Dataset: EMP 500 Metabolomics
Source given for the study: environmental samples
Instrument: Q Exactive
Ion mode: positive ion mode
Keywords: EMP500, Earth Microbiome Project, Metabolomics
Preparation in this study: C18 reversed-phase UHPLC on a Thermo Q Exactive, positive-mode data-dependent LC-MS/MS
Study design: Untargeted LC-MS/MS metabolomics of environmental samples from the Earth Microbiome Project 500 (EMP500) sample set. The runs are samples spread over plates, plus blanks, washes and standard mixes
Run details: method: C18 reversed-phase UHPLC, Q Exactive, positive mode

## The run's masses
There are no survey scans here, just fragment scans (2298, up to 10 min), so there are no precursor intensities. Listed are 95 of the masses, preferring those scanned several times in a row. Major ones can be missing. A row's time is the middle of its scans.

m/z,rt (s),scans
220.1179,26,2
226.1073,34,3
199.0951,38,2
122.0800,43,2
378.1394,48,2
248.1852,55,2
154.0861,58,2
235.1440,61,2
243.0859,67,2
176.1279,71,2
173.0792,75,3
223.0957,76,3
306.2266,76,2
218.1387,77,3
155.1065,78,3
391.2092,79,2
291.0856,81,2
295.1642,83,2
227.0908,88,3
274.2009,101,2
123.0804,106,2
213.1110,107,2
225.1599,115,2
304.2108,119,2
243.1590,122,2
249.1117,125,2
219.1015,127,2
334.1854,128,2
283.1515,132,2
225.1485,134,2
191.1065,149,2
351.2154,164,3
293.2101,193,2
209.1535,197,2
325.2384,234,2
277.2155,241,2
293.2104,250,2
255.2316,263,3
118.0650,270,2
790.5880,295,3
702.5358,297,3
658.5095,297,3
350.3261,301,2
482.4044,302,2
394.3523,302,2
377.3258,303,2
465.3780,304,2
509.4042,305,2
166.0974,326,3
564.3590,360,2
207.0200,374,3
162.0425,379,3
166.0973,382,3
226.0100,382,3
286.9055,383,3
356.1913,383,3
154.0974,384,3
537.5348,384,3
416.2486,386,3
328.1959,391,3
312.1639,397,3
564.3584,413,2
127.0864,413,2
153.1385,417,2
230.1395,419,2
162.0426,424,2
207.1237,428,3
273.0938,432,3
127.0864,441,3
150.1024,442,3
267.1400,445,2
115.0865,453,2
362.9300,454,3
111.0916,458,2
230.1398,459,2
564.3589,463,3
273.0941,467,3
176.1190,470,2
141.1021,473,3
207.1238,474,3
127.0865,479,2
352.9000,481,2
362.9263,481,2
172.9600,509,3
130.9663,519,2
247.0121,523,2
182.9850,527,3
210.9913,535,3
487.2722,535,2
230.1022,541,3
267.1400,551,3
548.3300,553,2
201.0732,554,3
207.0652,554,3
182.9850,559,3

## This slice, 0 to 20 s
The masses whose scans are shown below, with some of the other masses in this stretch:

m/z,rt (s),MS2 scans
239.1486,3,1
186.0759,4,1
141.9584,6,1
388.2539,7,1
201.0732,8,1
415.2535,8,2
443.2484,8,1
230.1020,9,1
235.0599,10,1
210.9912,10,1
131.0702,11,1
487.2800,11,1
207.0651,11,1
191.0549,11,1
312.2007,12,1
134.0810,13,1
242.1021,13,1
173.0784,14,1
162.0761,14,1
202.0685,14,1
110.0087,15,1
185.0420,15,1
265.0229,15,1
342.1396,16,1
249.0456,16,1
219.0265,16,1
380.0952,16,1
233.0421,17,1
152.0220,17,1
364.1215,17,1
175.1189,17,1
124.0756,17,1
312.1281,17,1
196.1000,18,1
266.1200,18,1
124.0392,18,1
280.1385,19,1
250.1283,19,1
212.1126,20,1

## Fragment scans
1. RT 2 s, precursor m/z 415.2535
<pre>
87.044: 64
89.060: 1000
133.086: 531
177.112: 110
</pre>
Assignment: C18H38O10, [M+H]+: Nonaethylene glycol or an isomer (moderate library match). C(COCCOCCOCCOCCOCCOCCOCCO)OCCO.
Peaks: 87.044 = C4H7O2+; 89.060 = C4H9O2+; 133.086 = C6H13O3+; 177.112 = C8H17O4+

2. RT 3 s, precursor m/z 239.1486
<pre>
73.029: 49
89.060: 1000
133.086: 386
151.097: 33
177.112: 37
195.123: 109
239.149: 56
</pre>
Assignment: The ion is C10H23O6+. Possibly formed in the source. (p = 1.00).
Peaks: 73.029 = C3H5O2+; 89.060 = C4H9O2+; 133.086 = C6H13O3+; 195.123 = C8H19O5+ loss of C2H4O; 239.149 = C10H23O6+ (precursor)

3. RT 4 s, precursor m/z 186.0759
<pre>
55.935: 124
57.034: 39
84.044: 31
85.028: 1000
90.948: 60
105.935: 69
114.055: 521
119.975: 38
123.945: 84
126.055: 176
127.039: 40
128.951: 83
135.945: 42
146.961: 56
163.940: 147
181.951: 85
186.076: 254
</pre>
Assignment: The ion is C8H12NO4+. (p = 0.99).
Peaks: 85.028 = C4H5O2+; 114.055 = C5H8NO2+ loss of C3H4O2; 126.055 = C6H8NO2+ loss of C2H4O2; 127.039 = C6H7O3+ loss of C2H5NO; 186.076 = C8H12NO4+ (precursor)

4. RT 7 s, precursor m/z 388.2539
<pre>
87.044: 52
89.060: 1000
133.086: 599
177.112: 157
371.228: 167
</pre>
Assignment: Best structure, with high confidence: Octaethylene glycol, OCCOCCOCCOCCOCCOCCOCCOCCO (C16H34O9, [M+NH4]+). (p = 0.91).
Peaks: 87.044 = C4H7O2+; 89.060 = C4H9O2+; 133.086 = C6H13O3+; 177.112 = C8H17O4+; 371.228 = C16H35O9+ loss of NH3
Candidates for C16H34O9 [M+NH4]+, with the chance of each: Octaethylene glycol, OCCOCCOCCOCCOCCOCCOCCOCCO 0.91; none of these 0.09

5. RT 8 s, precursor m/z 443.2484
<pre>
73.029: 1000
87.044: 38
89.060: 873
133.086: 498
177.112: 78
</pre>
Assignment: Likely formula C19H38O11 ([M+H]+, ion C19H39O11+). (p = 0.76).
Peaks: 73.029 = C3H5O2+; 89.060 = C4H9O2+; 133.086 = C6H13O3+; 177.112 = C8H17O4+
Candidates for C19H38O11 [M+H]+, with the chance of each: O=COCCOCCOCCOCCOCCOCCOCCOCCOCCO (in silico) 0.17; O=C(O)CCOCCOCCOCCOCCOCCOCCOCCOCCO 0.05; none of these 0.78

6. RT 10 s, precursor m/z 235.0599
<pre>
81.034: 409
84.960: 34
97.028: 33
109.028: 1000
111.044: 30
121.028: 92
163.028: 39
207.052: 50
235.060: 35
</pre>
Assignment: Tentatively Cirsiumaldehyde, O=Cc1ccc(COCc2ccc(C=O)o2)o1 or a related isomer (C12H10O5, [M+H]+). (p = 0.59).
Peaks: 81.034 = C5H5O+; 109.028 = C6H5O2+; 121.028 = C7H5O2+; 235.060 = C12H11O5+ (precursor)
Candidates for C12H10O5 [M+H]+, with the chance of each: Cirsiumaldehyde, O=Cc1ccc(COCc2ccc(C=O)o2)o1 0.29; none of these 0.71

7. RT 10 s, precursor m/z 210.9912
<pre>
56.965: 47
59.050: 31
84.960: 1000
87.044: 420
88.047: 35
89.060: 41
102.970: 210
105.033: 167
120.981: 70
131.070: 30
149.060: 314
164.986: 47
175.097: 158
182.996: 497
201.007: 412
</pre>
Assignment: Mass differences fit CO to 182.996. Small ions: 87.044 C4H7O2+.

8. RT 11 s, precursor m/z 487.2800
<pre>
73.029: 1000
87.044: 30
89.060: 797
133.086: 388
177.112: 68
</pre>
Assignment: Small ions: 133.086 C6H13O3+, 89.060 C4H9O2+, 73.029 C3H5O2+. Formula candidates: C25H44O7P+ 0.27.

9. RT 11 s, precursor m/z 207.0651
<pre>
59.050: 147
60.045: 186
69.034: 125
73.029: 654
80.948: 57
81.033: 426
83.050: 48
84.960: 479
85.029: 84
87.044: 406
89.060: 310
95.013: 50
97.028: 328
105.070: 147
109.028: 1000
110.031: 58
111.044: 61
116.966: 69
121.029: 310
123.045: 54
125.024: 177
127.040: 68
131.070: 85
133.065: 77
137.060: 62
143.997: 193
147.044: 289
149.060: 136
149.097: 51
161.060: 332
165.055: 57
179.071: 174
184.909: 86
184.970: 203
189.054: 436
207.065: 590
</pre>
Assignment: Likely formula C11H10O4 ([M+H]+, ion C11H11O4+). (p = 0.80).
Peaks: 59.050 = C3H7O+; 69.034 = C4H5O+; 73.029 = C3H5O2+; 81.033 = C5H5O+; 83.050 = C5H7O+; 85.029 = C4H5O2+; 87.044 = C4H7O2+; 95.013 = C5H3O2+; 97.028 = C5H5O2+; 105.070 = C8H9+; 109.028 = C6H5O2+ loss of C5H6O2; 111.044 = C6H7O2+ loss of C5H4O2; 121.029 = C7H5O2+ loss of C4H6O2; 123.045 = C7H7O2+ loss of C4H4O2; 125.024 = C6H5O3+ loss of C5H6O; 127.040 = C6H7O3+ loss of C5H4O; 133.065 = C9H9O+ loss of C2H2O3; 137.060 = C8H9O2+ loss of C3H2O2; 147.044 = C9H7O2+ loss of C2H4O2; 149.060 = C9H9O2+ loss of C2H2O2; 161.060 = C10H9O2+ loss of CH2O2; 165.055 = C9H9O3+ loss of C2H2O; 179.071 = C10H11O3+ loss of CO; 189.054 = C11H9O3+ loss of H2O; 207.065 = C11H11O4+ (precursor)

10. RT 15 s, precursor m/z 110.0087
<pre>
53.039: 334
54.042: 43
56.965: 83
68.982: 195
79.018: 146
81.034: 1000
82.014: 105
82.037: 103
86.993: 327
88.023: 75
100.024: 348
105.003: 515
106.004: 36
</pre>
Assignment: Likely magnesium adduct ion: MgC3H4NO2+. (p = 0.96)

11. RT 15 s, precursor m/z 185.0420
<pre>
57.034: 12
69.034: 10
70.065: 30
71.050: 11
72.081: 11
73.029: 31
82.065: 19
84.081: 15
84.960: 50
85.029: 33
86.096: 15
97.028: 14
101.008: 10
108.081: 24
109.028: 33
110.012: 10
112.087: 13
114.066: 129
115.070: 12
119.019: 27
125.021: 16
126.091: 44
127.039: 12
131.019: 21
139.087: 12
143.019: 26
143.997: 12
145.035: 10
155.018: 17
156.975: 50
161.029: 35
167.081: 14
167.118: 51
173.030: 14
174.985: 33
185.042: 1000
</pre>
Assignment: Mass differences fit C2H4O2 to 125.021. Small ions: 114.066 C4H8N3O+, 85.029 C4H5O2+, 73.029 C3H5O2+, 71.050 C4H7O+, 69.034 C4H5O+, 57.034 C3H5O+.

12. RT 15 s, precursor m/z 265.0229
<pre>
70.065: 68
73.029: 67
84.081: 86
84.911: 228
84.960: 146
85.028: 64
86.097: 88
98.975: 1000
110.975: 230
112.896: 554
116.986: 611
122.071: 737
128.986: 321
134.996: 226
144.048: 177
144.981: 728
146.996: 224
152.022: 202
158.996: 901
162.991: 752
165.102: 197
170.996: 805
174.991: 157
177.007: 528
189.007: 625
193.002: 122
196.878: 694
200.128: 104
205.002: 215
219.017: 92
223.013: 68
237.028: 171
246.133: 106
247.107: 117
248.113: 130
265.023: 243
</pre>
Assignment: Likely calcium adduct ion: CaC7H13O8+. (p = 0.97)

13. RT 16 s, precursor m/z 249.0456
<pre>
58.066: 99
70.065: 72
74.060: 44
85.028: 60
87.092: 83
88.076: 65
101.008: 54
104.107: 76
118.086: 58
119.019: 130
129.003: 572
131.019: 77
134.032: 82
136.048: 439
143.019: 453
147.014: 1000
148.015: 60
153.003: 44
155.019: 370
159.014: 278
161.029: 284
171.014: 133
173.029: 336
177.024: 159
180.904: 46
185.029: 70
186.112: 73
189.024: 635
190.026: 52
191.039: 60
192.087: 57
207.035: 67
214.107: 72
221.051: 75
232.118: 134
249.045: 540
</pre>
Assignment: Mass differences fit C2H4O2 to 189.024.

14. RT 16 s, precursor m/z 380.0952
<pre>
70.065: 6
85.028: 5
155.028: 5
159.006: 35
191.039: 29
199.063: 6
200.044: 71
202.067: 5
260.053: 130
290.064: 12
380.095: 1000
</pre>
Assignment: Likely formula C12H23NO10 ([M+K]+, ion C12H23KNO10+). Another ion of the same compound would help confirm this. (p = 0.84).
Peaks: 70.065 = C4H8N+; 159.006 = C4H8KO4+; 260.053 = C8H15KNO6+; 290.064 = C9H17KNO7+ loss of C3H6O3; 380.095 = C12H23KNO10+ (precursor)

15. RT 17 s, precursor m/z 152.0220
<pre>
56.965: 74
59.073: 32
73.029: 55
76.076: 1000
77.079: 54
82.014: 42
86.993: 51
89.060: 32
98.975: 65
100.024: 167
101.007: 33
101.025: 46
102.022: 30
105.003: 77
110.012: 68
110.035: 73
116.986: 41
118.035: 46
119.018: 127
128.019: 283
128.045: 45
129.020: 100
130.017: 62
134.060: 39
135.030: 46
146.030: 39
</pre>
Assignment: Small ions: 73.029 C3H5O2+.

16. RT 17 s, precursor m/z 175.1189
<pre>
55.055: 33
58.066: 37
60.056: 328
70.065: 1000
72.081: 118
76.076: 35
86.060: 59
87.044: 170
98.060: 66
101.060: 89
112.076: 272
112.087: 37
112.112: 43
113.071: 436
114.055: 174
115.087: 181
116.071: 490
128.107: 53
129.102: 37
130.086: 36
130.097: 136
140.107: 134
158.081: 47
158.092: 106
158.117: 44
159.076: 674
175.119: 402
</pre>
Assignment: Likely Arginine, NC(N)=NCCCC(N)C(=O)O (C6H14N4O2, [M+H]+). (p = 0.89).
Peaks: 70.065 = C4H8N+; 72.081 = C4H10N+; 86.060 = C4H8NO+ loss of C2H7N3O; 87.044 = C4H7O2+ loss of C2H8N4; 98.060 = C5H8NO+ loss of CH7N3O; 113.071 = C5H9N2O+ loss of CH6N2O; 114.055 = C5H8NO2+ loss of CH7N3; 115.087 = C5H11N2O+ loss of CH4N2O; 116.071 = C5H10NO2+ loss of CH5N3; 130.097 = C5H12N3O+ loss of CH3NO; 158.092 = C6H12N3O2+ loss of NH3; 175.119 = C6H15N4O2+ (precursor)
Candidates for C6H14N4O2 [M+H]+, with the chance of each: Arginine, NC(N)=NCCCC(N)C(=O)O 0.89; none of these 0.11

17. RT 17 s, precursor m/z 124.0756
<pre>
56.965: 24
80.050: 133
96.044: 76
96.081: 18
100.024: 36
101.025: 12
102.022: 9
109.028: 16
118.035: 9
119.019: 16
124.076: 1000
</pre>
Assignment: Ion formula probably C7H10NO+. A better scan would help confirm this. (p = 0.84).
Peaks: 80.050 = C5H6N+ loss of C2H4O; 96.044 = C5H6NO+ loss of C2H4; 96.081 = C6H10N+ loss of CO; 124.076 = C7H10NO+ (precursor)
Candidates for C7H9NO [M+H]+, with the chance of each: 1-Ethyl-1H-pyrrole-2-carbaldehyde, CCn1cccc1C=O 0.18; 2,6-dimethyl-1H-pyridin-4-one, Cc1cc(=O)cc(C)[nH]1 0.03; none of these 0.79

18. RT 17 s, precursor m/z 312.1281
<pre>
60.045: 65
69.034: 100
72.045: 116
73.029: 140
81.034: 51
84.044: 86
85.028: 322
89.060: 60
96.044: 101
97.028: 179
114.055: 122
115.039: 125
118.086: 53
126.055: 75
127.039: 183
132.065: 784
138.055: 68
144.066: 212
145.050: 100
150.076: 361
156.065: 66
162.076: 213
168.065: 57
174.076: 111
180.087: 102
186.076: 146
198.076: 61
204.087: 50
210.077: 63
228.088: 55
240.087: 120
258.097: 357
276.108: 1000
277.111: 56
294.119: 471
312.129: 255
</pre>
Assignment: Likely formula C11H21NO9 ([M+H]+, ion C11H22NO9+). (p = 0.89).
Peaks: 60.045 = C2H6NO+; 69.034 = C4H5O+; 72.045 = C3H6NO+; 73.029 = C3H5O2+; 81.034 = C5H5O+; 84.044 = C4H6NO+; 85.028 = C4H5O2+; 89.060 = C4H9O2+; 96.044 = C5H6NO+; 97.028 = C5H5O2+; 114.055 = C5H8NO2+; 115.039 = C5H7O3+; 118.086 = C5H12NO2+; 126.055 = C6H8NO2+; 127.039 = C6H7O3+; 132.065 = C5H10NO3+; 138.055 = C7H8NO2+; 144.066 = C6H10NO3+; 145.050 = C6H9O4+; 150.076 = C5H12NO4+; 156.065 = C7H10NO3+; 162.076 = C6H12NO4+; 168.065 = C8H10NO3+; 174.076 = C7H12NO4+; 180.087 = C6H14NO5+; 186.076 = C8H12NO4+; 198.076 = C9H12NO4+; 204.087 = C8H14NO5+; 210.077 = C10H12NO4+; 240.087 = C11H14NO5+; 258.097 = C11H16NO6+ loss of 3 H2O; 276.108 = C11H18NO7+ loss of 2 H2O; 294.119 = C11H20NO8+ loss of H2O; 312.129 = C11H22NO9+ (precursor)

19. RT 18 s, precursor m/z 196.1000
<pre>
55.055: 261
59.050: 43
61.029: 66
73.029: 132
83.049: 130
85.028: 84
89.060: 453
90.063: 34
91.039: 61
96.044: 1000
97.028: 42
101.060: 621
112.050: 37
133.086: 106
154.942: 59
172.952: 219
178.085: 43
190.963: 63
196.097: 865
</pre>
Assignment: Formula candidates: C7H18NO3S+ 0.89. Top candidate: [M+H]+ of C7H17NO3S. Under C7H18NO3S+: fragment formulas: 133.086 C6H13O3+, 101.060 C5H9O2+, 97.028 C5H5O2+, 96.044 C5H6NO+, 91.039 C3H7O3+, 89.060 C4H9O2+, 85.028 C4H5O2+, 83.049 C5H7O+, 73.029 C3H5O2+, 61.029 C2H5O2+, 59.050 C3H7O+, 55.055 C4H7+.

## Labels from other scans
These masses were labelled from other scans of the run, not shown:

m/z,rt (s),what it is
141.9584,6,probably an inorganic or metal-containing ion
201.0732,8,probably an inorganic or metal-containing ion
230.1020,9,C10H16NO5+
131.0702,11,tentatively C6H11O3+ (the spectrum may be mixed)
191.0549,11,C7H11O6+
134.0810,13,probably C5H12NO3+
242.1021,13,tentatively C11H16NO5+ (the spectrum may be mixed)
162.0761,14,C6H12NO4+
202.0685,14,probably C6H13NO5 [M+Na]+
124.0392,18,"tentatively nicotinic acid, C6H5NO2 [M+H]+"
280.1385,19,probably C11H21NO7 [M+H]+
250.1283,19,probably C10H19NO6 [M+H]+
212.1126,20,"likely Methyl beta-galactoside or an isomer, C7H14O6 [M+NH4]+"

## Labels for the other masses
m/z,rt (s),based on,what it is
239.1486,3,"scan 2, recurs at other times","C10H23O6+ (perhaps background, or a peak's tail)"
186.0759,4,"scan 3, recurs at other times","C8H12NO4+ (perhaps background, or a peak's tail)"
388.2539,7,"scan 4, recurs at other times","Octaethylene glycol, C16H34O9 [M+NH4]+, usually a lab contaminant (perhaps background, or a peak's tail)"
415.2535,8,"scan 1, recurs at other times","tentatively Nonaethylene glycol or an isomer, C18H38O10 [M+H]+, usually a lab contaminant (perhaps background, or a peak's tail)"
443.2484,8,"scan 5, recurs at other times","probably C19H38O11 [M+H]+ (perhaps background, or a peak's tail)"
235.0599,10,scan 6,"tentatively Cirsiumaldehyde or an isomer, C12H10O5 [M+H]+"
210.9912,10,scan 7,no label
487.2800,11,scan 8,no label
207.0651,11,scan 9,probably C11H10O4 [M+H]+
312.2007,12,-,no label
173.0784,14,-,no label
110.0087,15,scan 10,probably a magnesium adduct ion
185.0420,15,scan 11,no label
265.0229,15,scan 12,probably a calcium adduct ion
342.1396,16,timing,probably [M+H]+ of the molecule that gives 380.0952 (C12H23NO10)
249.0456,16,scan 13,no label
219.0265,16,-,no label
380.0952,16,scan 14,probably C12H23NO10 [M+K]+
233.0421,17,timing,probably [M+K]+ of the molecule that gives 212.1126 (likely Methyl beta-galactoside or an isomer)
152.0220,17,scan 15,no label
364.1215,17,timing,probably [M+Na]+ of the molecule that gives 380.0952 (C12H23NO10)
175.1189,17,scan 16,"likely Arginine, C6H14N4O2 [M+H]+"
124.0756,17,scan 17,tentatively C7H10NO+
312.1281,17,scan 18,probably C11H21NO9 [M+H]+
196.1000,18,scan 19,no label
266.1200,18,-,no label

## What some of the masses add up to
- At 16 s, 3 masses probably come from one molecule, C12H23NO10: 380.0952 [M+K]+, 342.1396 [M+H]+ and 364.1215 [M+Na]+.
- At 20 s, 2 masses probably come from one molecule, likely Methyl beta-galactoside or an isomer (C7H14O6): 212.1126 [M+NH4]+ and 233.0421 [M+K]+.